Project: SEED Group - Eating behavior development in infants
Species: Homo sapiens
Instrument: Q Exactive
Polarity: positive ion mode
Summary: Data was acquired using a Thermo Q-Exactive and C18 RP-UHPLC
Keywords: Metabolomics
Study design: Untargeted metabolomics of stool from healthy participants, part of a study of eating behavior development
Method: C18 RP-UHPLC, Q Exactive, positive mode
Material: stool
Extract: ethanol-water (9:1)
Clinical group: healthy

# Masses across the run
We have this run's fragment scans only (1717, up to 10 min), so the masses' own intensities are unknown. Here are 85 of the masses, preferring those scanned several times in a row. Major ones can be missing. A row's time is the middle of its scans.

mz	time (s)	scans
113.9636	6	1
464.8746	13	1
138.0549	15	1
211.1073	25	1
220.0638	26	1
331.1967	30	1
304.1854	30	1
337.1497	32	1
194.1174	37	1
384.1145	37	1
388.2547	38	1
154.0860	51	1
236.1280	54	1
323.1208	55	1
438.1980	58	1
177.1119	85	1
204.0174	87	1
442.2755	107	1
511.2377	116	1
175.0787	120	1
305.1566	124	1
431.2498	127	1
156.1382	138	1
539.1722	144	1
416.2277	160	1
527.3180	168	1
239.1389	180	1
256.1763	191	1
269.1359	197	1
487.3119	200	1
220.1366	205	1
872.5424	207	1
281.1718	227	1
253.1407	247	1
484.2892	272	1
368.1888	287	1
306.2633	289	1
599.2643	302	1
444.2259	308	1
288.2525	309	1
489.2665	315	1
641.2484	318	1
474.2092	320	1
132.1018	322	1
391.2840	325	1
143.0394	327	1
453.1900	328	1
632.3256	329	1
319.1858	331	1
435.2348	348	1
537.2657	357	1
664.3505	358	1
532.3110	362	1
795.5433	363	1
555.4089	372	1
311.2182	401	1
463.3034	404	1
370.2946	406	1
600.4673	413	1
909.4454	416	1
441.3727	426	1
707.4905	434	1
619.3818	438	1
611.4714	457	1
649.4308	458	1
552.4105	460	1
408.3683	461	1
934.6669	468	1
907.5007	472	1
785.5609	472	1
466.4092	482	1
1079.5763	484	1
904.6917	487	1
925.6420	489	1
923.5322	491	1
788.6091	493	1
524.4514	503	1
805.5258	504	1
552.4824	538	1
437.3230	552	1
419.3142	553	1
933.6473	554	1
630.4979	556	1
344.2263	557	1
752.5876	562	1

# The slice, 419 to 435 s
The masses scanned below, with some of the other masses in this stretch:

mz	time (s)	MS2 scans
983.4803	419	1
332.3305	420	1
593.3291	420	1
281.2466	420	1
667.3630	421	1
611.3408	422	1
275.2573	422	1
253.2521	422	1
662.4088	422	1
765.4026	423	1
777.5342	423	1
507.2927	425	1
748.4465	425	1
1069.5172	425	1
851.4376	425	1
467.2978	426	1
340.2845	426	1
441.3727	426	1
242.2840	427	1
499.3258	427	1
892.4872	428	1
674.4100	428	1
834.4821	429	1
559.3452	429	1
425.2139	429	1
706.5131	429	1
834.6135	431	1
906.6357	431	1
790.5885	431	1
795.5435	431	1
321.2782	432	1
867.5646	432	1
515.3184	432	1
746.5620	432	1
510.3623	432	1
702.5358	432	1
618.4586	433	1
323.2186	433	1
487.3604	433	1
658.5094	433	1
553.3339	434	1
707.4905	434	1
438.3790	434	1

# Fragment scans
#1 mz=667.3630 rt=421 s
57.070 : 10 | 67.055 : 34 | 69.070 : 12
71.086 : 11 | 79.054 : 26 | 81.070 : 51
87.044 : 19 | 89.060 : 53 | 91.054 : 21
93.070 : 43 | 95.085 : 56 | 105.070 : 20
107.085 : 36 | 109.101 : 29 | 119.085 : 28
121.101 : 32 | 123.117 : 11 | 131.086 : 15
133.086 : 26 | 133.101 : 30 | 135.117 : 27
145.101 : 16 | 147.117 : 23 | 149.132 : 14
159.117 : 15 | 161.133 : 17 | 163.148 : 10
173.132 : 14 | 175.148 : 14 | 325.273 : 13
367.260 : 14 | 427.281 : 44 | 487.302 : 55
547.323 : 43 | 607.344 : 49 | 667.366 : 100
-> Formula candidates: C30H55N2O14+ 0.20. Neutral losses: C2H4O2 to 607.344, C6H12O6 to 487.302. Small ions: 173.132 C13H17+, 163.148 C12H19+, 161.133 C12H17+, 159.117 C12H15+, 149.132 C11H17+, 147.117 C11H15+, 145.101 C11H13+, 135.117 C10H15+, 131.086 C10H11+, 123.117 C9H15+, 121.101 C9H13+, 119.085 C9H11+, 109.101 C8H13+, 107.085 C8H11+, 105.070 C8H9+, 95.085 C7H11+, 93.070 C7H9+, 91.054 C7H7+, 89.060 C4H9O2+, 87.044 C4H7O2+, 81.070 C6H9+, 79.054 C6H7+, 71.086 C5H11+, 69.070 C5H9+, 67.055 C5H7+, 57.070 C4H9+.

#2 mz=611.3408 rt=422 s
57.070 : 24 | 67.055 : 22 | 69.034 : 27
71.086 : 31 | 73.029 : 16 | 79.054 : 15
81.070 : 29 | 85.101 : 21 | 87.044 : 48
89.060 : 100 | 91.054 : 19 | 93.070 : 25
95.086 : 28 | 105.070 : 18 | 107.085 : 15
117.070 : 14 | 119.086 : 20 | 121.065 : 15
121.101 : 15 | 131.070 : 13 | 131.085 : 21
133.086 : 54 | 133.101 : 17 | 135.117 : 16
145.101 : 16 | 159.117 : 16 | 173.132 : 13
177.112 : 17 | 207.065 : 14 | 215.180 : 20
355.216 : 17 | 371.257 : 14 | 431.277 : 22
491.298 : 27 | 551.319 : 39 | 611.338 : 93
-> Formula candidates: C32H51O11+ 0.71. If C32H51O11+: peaks explained: 551.319 C30H47O9+, 491.298 C28H43O7+, 371.257 C24H35O3+, 215.180 C16H23+, 207.065 C11H11O4+, 177.112 C8H17O4+, 173.132 C13H17+, 159.117 C12H15+, 145.101 C11H13+, 135.117 C10H15+, 131.085 C10H11+, 131.070 C6H11O3+, 121.101 C9H13+, 121.065 C8H9O+, 119.086 C9H11+, 117.070 C9H9+, 107.085 C8H11+, 105.070 C8H9+, 95.086 C7H11+, 93.070 C7H9+, 91.054 C7H7+, 89.060 C4H9O2+, 87.044 C4H7O2+, 85.101 C6H13+, 81.070 C6H9+, 79.054 C6H7+, 73.029 C3H5O2+, 71.086 C5H11+, 69.034 C4H5O+, 67.055 C5H7+, 57.070 C4H9+. Neutral losses: C2H4O2 to 551.319, C6H12O6 to 431.277.

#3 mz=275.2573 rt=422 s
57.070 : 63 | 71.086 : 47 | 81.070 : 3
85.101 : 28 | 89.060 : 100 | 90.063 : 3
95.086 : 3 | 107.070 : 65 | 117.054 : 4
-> [M+H]+ of C16H34O3; probably 2-(2-dodecoxyethoxy)ethanol, CCCCCCCCCCCCOCCOCCO or a near isomer. Class: Organooxygen compounds.
Annotated peaks: 57.070: C4H9+; 71.086: C5H11+; 85.101: C6H13+; 107.070: C4H11O3+

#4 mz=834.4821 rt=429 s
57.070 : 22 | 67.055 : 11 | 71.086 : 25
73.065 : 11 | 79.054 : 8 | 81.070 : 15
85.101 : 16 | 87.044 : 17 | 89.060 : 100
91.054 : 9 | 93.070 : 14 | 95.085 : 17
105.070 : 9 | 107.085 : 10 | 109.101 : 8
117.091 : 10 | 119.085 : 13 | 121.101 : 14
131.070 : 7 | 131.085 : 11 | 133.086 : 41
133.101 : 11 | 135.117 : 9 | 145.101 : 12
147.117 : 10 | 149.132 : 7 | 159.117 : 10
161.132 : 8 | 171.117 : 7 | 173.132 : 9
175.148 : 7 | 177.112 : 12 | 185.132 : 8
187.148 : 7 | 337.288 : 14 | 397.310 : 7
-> Small ions: 173.132 C13H17+, 171.117 C13H15+, 161.132 C12H17+, 159.117 C12H15+, 149.132 C11H17+, 147.117 C11H15+, 145.101 C11H13+, 135.117 C10H15+, 131.085 C10H11+, 131.070 C6H11O3+, 121.101 C9H13+, 119.085 C9H11+, 117.091 C6H13O2+, 109.101 C8H13+, 107.085 C8H11+, 105.070 C8H9+, 95.085 C7H11+, 93.070 C7H9+, 91.054 C7H7+, 89.060 C4H9O2+, 87.044 C4H7O2+, 85.101 C6H13+, 81.070 C6H9+, 79.054 C6H7+, 73.065 C4H9O+, 71.086 C5H11+, 67.055 C5H7+, 57.070 C4H9+.

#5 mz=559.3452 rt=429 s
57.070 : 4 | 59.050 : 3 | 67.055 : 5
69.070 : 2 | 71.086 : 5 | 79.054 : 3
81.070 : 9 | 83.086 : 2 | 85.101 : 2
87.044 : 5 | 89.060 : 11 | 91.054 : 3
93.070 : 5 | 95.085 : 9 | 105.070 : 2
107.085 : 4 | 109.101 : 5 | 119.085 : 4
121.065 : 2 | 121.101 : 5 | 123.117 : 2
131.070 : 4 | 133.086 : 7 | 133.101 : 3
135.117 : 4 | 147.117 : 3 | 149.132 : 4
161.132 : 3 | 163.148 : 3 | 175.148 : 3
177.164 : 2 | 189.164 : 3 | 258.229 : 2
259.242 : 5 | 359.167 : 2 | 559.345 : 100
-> Formula candidates: C29H51O10+ 0.40. Small ions: 163.148 C12H19+, 161.132 C12H17+, 149.132 C11H17+, 147.117 C11H15+, 135.117 C10H15+, 131.070 C6H11O3+, 123.117 C9H15+, 121.101 C9H13+, 121.065 C8H9O+, 119.085 C9H11+, 109.101 C8H13+, 107.085 C8H11+, 105.070 C8H9+, 95.085 C7H11+, 93.070 C7H9+, 91.054 C7H7+, 89.060 C4H9O2+, 87.044 C4H7O2+, 85.101 C6H13+, 83.086 C6H11+, 81.070 C6H9+, 79.054 C6H7+, 71.086 C5H11+, 69.070 C5H9+, 67.055 C5H7+, 59.050 C3H7O+, 57.070 C4H9+.

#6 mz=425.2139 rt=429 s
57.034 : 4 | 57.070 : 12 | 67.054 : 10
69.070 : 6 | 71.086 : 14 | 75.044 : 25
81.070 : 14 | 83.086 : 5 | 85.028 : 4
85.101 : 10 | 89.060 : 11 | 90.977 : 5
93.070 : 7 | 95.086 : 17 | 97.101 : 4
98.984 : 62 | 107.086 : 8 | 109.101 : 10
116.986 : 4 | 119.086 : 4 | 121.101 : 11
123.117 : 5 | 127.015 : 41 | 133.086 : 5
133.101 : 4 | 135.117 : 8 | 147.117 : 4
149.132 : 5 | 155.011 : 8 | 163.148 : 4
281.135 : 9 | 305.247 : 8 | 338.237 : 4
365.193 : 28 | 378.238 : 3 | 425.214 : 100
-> Tentative composition C20H34NaO8+.
Annotated peaks: 57.034: C3H5O+; 57.070: C4H9+; 67.054: C5H7+; 69.070: C5H9+; 71.086: C5H11+; 75.044: C3H7O2+; 81.070: C6H9+; 83.086: C6H11+; 85.028: C4H5O2+; 85.101: C6H13+; 89.060: C4H9O2+; 93.070: C7H9+; 95.086: C7H11+; 97.101: C7H13+; 107.086: C8H11+; 109.101: C8H13+; 119.086: C9H11+; 121.101: C9H13+; 123.117: C9H15+; 135.117: C10H15+; 147.117: C11H15+; 149.132: C11H17+; 163.148: C12H19+; 281.135: C13H22NaO5+; 365.193: C18H30NaO6+ (loss of C2H4O2); 425.214: C20H34NaO8+ precursor

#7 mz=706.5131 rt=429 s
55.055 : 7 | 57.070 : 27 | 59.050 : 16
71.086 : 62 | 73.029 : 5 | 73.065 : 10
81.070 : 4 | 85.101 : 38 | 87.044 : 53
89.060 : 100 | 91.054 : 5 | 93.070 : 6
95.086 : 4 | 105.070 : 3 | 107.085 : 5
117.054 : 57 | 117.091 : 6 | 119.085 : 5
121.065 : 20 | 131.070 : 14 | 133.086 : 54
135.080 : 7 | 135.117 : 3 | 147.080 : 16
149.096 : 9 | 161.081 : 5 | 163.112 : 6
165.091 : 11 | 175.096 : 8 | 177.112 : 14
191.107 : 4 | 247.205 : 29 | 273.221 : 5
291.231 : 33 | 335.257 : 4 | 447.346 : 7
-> Tentatively CCCCCCCCCc1ccc(OCCOCCOCCOCCOCCOCCOCCOCCOCCOCCOCC)cc1 or a related isomer (C37H68O11, [M+NH4]+).
Annotated peaks: 55.055: C4H7+; 57.070: C4H9+; 59.050: C3H7O+; 71.086: C5H11+; 73.029: C3H5O2+; 73.065: C4H9O+; 81.070: C6H9+; 85.101: C6H13+; 87.044: C4H7O2+; 91.054: C7H7+; 93.070: C7H9+; 95.086: C7H11+; 107.085: C8H11+; 117.054: C5H9O3+; 117.091: C6H13O2+; 119.085: C9H11+; 121.065: C8H9O+; 131.070: C6H11O3+; 135.080: C9H11O+; 147.080: C10H11O+; 149.096: C10H13O+; 161.081: C7H13O4+; 163.112: C11H15O+; 165.091: C10H13O2+; 175.096: C8H15O4+; 247.205: C17H27O+; 273.221: C19H29O+; 291.231: C19H31O2+
Structure candidates for C37H68O11 [M+NH4]+, most likely first: CCCCCCCCCc1ccc(OCCOCCOCCOCCOCCOCCOCCOCCOCCOCCOCC)cc1 0.23; CCCCCCCCCCCc1ccc(OCCOCCOCCOCCOCCOCCOCCOCCOCCOCCO)cc1 (in silico) 0.04; none of these 0.73

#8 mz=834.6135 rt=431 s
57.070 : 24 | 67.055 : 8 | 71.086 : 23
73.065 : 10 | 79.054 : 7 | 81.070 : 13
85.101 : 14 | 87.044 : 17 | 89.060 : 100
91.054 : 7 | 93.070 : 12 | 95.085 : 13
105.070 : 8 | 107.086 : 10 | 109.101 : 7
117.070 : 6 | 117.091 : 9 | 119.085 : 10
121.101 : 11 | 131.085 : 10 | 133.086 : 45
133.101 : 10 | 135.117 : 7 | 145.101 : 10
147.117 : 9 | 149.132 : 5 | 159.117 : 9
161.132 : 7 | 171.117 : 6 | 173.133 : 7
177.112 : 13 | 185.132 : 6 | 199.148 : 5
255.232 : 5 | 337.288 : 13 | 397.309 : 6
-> Tentatively CCCCCCCCCCCCCOCCOCCOCCOCCOCCOCCOCCOCCOCCOCCOCCOCCOCCOCCO or a related isomer (C41H84O15, [M+NH4]+).
Annotated peaks: 57.070: C4H9+; 67.055: C5H7+; 71.086: C5H11+; 73.065: C4H9O+; 79.054: C6H7+; 81.070: C6H9+; 85.101: C6H13+; 87.044: C4H7O2+; 89.060: C4H9O2+; 91.054: C7H7+; 93.070: C7H9+; 95.085: C7H11+; 105.070: C8H9+; 107.086: C8H11+; 109.101: C8H13+; 117.070: C9H9+; 117.091: C6H13O2+; 119.085: C9H11+; 121.101: C9H13+; 131.085: C10H11+; 135.117: C10H15+; 145.101: C11H13+; 147.117: C11H15+; 149.132: C11H17+; 159.117: C12H15+; 161.132: C12H17+; 171.117: C13H15+; 173.133: C13H17+; 177.112: C8H17O4+; 185.132: C14H17+; 199.148: C15H19+; 255.232: C16H31O2+; 337.288: C25H37+; 397.309: C27H41O2+

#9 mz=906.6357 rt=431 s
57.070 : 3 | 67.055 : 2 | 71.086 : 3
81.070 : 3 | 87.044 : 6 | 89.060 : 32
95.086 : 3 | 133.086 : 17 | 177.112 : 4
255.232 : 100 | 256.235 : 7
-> [M+NH4]+ of C44H88O17; probably CCCCCCCCCCCCCC(=O)OCCOCCOCCOCCOCCOCCOCCOCCOCCOCCOCCOCCOCCOCCOCCO or a near isomer. Class: Fatty Acyls.
Annotated peaks: 87.044: C4H7O2+; 89.060: C4H9O2+; 177.112: C8H17O4+; 255.232: C16H31O2+

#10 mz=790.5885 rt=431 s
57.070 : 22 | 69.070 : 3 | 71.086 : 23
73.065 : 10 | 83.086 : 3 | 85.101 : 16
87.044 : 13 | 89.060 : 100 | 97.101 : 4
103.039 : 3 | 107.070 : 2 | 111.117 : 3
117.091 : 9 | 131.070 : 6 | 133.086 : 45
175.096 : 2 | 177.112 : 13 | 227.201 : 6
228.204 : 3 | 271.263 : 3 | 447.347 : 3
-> Likely formula C39H80O14 ([M+NH4]+, ion C39H84NO14+). Class: Organooxygen compounds.
Annotated peaks: 57.070: C4H9+; 71.086: C5H11+; 73.065: C4H9O+; 85.101: C6H13+; 87.044: C4H7O2+; 89.060: C4H9O2+; 117.091: C6H13O2+; 131.070: C6H11O3+; 177.112: C8H17O4+; 227.201: C14H27O2+
Structure candidates for C39H80O14 [M+NH4]+, most likely first: CCCCCCCCCCCCCOCCOCCOCCOCCOCCOCCOCCOCCOCCOCCOCCOCCOCCO 0.26; CC(C)CCCCCCCCCCOCCOCCOCCOCCOCCOCCOCCOCCOCCOCCOCCOCCOCCO 0.05; none of these 0.69

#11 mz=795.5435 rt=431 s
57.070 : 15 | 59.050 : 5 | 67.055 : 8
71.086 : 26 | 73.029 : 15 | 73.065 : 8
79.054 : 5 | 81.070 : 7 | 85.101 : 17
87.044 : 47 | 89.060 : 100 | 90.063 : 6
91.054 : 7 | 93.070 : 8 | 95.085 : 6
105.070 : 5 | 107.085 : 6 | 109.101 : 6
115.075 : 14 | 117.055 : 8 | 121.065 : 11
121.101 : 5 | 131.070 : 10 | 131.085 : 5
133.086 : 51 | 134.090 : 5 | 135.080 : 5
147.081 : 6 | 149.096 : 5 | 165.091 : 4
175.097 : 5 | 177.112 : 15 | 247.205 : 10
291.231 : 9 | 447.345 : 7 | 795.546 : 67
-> Appears at about the same time as scan 10, and the two masses fit one molecule, C39H80O14, as [M+NH4]+ there and [M+Na]+ here. The ion is then C39H80NaO14+.
Annotated peaks: 57.070: C4H9+; 59.050: C3H7O+; 67.055: C5H7+; 71.086: C5H11+; 73.029: C3H5O2+; 73.065: C4H9O+; 79.054: C6H7+; 81.070: C6H9+; 85.101: C6H13+; 87.044: C4H7O2+; 89.060: C4H9O2+; 91.054: C7H7+; 93.070: C7H9+; 95.085: C7H11+; 105.070: C8H9+; 107.085: C8H11+; 109.101: C8H13+; 115.075: C6H11O2+; 117.055: C5H9O3+; 121.065: C8H9O+; 121.101: C9H13+; 131.070: C6H11O3+; 131.085: C10H11+; 135.080: C9H11O+; 147.081: C10H11O+; 149.096: C10H13O+; 165.091: C10H13O2+; 175.097: C8H15O4+; 177.112: C8H17O4+; 247.205: C17H27O+; 291.231: C19H31O2+; 795.546: C39H80NaO14+ precursor

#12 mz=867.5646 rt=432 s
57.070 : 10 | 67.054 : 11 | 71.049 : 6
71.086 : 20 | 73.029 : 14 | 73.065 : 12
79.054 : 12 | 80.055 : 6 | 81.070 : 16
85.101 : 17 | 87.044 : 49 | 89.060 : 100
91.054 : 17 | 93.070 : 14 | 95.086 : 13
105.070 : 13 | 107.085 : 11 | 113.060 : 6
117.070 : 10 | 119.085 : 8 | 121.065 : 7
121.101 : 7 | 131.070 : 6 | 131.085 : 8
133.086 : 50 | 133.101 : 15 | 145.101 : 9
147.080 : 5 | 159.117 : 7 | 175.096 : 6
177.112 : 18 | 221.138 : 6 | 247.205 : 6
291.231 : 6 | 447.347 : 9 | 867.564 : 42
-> Tentatively CCCCCCCCCCCCCC(=O)OCCOCCOCCOCCOCCOCCOCCOCCOCCOCCOCCOCCOCCOCCO or a related isomer (C42H84O16, [M+Na]+). Class: Fatty Acyls. This ion alone may not settle the call.
Annotated peaks: 57.070: C4H9+; 67.054: C5H7+; 71.049: C4H7O+; 71.086: C5H11+; 73.029: C3H5O2+; 73.065: C4H9O+; 79.054: C6H7+; 81.070: C6H9+; 85.101: C6H13+; 87.044: C4H7O2+; 89.060: C4H9O2+; 91.054: C7H7+; 93.070: C7H9+; 95.086: C7H11+; 105.070: C8H9+; 107.085: C8H11+; 113.060: C6H9O2+; 117.070: C9H9+; 119.085: C9H11+; 121.065: C8H9O+; 121.101: C9H13+; 131.070: C6H11O3+; 131.085: C10H11+; 145.101: C11H13+; 147.080: C10H11O+; 159.117: C12H15+; 175.096: C8H15O4+; 177.112: C8H17O4+; 221.138: C10H21O5+; 247.205: C17H27O+; 291.231: C19H31O2+; 447.347: C28H47O4+; 867.564: C42H84NaO16+ precursor

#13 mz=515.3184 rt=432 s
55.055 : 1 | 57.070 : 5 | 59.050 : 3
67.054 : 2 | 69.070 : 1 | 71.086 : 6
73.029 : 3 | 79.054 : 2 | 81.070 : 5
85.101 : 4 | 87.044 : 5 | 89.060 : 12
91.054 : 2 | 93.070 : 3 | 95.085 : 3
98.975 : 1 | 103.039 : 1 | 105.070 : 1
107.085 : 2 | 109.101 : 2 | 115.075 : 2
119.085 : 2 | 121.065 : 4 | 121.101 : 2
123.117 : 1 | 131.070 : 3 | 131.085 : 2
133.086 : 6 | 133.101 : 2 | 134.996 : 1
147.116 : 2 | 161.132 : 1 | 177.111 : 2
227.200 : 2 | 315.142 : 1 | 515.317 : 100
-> Formula candidates: C27H47O9+ 0.11. Small ions: 161.132 C12H17+, 147.116 C11H15+, 131.085 C10H11+, 131.070 C6H11O3+, 123.117 C9H15+, 121.101 C9H13+, 121.065 C8H9O+, 119.085 C9H11+, 115.075 C6H11O2+, 109.101 C8H13+, 107.085 C8H11+, 105.070 C8H9+, 103.039 C4H7O3+, 95.085 C7H11+, 93.070 C7H9+, 91.054 C7H7+, 89.060 C4H9O2+, 87.044 C4H7O2+, 85.101 C6H13+, 81.070 C6H9+, 79.054 C6H7+, 73.029 C3H5O2+, 71.086 C5H11+, 69.070 C5H9+, 67.054 C5H7+, 59.050 C3H7O+, 57.070 C4H9+, 55.055 C4H7+.

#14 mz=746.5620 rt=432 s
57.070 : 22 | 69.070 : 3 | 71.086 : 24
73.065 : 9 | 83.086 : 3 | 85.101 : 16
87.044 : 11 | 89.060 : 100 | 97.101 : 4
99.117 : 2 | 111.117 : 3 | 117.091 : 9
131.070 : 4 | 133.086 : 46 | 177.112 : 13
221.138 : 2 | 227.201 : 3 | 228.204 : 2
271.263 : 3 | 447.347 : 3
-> Likely formula C37H76O13 ([M+NH4]+, ion C37H80NO13+). Class: Organooxygen compounds.
Annotated peaks: 57.070: C4H9+; 71.086: C5H11+; 73.065: C4H9O+; 85.101: C6H13+; 87.044: C4H7O2+; 89.060: C4H9O2+; 117.091: C6H13O2+; 131.070: C6H11O3+; 177.112: C8H17O4+

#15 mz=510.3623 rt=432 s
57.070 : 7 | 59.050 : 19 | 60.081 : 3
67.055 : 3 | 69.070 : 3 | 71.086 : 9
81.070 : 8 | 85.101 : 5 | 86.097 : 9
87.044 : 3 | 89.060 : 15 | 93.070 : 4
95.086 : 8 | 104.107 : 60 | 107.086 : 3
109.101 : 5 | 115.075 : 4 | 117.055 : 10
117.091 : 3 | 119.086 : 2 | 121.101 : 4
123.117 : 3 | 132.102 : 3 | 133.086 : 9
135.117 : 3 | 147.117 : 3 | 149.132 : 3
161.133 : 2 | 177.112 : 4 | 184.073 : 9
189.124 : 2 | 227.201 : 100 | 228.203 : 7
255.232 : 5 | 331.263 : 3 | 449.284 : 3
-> Tentative composition C25H52NO9+.
Annotated peaks: 57.070: C4H9+; 59.050: C3H7O+; 71.086: C5H11+; 81.070: C6H9+; 85.101: C6H13+; 89.060: C4H9O2+; 93.070: C7H9+; 95.086: C7H11+; 109.101: C8H13+; 115.075: C6H11O2+; 117.055: C5H9O3+; 121.101: C9H13+; 227.201: C14H27O2+; 255.232: C16H31O2+

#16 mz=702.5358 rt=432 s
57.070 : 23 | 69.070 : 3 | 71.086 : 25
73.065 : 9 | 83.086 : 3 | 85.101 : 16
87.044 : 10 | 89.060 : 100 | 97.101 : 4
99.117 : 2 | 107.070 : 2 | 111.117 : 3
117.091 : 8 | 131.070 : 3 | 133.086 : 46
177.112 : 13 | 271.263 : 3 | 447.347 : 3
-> Likely formula C35H72O12 ([M+NH4]+, ion C35H76NO12+). Class: Organooxygen compounds.
Annotated peaks: 57.070: C4H9+; 71.086: C5H11+; 73.065: C4H9O+; 85.101: C6H13+; 87.044: C4H7O2+; 89.060: C4H9O2+; 117.091: C6H13O2+; 177.112: C8H17O4+

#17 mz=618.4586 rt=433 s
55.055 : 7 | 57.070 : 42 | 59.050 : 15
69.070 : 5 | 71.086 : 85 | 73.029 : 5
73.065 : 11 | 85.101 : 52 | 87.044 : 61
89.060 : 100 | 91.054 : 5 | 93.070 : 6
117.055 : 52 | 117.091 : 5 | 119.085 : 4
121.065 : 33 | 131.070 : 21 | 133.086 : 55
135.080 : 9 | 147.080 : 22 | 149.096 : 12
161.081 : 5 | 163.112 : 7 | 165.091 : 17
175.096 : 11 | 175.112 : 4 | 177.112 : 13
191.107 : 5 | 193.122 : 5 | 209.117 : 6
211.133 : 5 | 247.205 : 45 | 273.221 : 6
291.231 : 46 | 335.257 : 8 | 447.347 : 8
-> Tentative composition C33H64NO9+.
Annotated peaks: 55.055: C4H7+; 57.070: C4H9+; 59.050: C3H7O+; 69.070: C5H9+; 71.086: C5H11+; 73.029: C3H5O2+; 73.065: C4H9O+; 85.101: C6H13+; 87.044: C4H7O2+; 91.054: C7H7+; 93.070: C7H9+; 117.055: C5H9O3+; 117.091: C6H13O2+; 119.085: C9H11+; 121.065: C8H9O+; 131.070: C6H11O3+; 135.080: C9H11O+; 147.080: C10H11O+; 149.096: C10H13O+; 161.081: C7H13O4+; 163.112: C11H15O+; 165.091: C10H13O2+; 175.096: C8H15O4+; 175.112: C12H15O+; 191.107: C12H15O2+; 193.122: C12H17O2+; 209.117: C12H17O3+; 211.133: C12H19O3+; 247.205: C17H27O+; 273.221: C19H29O+; 291.231: C19H31O2+; 335.257: C21H35O3+

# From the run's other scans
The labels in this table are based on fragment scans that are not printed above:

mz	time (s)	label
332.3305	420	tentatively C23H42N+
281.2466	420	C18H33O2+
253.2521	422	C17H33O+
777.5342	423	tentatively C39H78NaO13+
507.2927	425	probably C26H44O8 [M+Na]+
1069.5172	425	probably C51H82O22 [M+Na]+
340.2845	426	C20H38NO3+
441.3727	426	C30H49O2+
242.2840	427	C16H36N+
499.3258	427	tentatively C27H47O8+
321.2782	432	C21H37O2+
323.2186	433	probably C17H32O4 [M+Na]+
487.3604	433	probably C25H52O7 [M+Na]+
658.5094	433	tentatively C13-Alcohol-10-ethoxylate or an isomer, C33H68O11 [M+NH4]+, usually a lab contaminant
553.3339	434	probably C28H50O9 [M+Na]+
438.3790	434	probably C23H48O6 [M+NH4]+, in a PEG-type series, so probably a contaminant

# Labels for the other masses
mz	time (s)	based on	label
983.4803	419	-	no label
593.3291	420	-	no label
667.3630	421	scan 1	no label
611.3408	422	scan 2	no label
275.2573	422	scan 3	likely 2-(2-dodecoxyethoxy)ethanol or an isomer, C16H34O3 [M+H]+, usually a lab contaminant
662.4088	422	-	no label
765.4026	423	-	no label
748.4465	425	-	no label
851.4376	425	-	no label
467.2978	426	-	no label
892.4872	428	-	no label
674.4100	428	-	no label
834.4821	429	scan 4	no label
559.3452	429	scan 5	no label
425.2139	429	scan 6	tentatively C20H34NaO8+
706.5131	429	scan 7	tentatively CCCCCCCCCc1ccc(OCCOCCOCCOCCOCCOCCOCCOCCOCCOCCOCC)cc1 or an isomer, C37H68O11 [M+NH4]+, usually a lab contaminant
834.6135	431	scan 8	tentatively CCCCCCCCCCCCCOCCOCCOCCOCCOCCOCCOCCOCCOCCOCCOCCOCCOCCOCCO or an isomer, C41H84O15 [M+NH4]+, usually a lab contaminant
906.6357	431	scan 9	likely CCCCCCCCCCCCCC(=O)OCCOCCOCCOCCOCCOCCOCCOCCOCCOCCOCCOCCOCCOCCOCCO or an isomer, C44H88O17 [M+NH4]+, usually a lab contaminant
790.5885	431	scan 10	probably C39H80O14 [M+NH4]+
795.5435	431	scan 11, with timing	probably [M+Na]+ of the molecule that gives 790.5885 (C39H80O14)
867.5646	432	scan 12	tentatively CCCCCCCCCCCCCC(=O)OCCOCCOCCOCCOCCOCCOCCOCCOCCOCCOCCOCCOCCOCCO or an isomer, C42H84O16 [M+Na]+, usually a lab contaminant
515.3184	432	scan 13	no label
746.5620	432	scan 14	probably C37H76O13 [M+NH4]+
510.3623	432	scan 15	tentatively C25H52NO9+
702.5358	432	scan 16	probably C35H72O12 [M+NH4]+
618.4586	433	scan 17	tentatively C33H64NO9+
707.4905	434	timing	probably [M+Na]+ of the molecule that gives 702.5358 (C35H72O12)

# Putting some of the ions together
- At 431 s, 2 masses probably come from one molecule, C39H80O14: 790.5885 [M+NH4]+ and 795.5435 [M+Na]+.
- At 432 s, 2 masses probably come from one molecule, C35H72O12: 702.5358 [M+NH4]+ and 707.4905 [M+Na]+.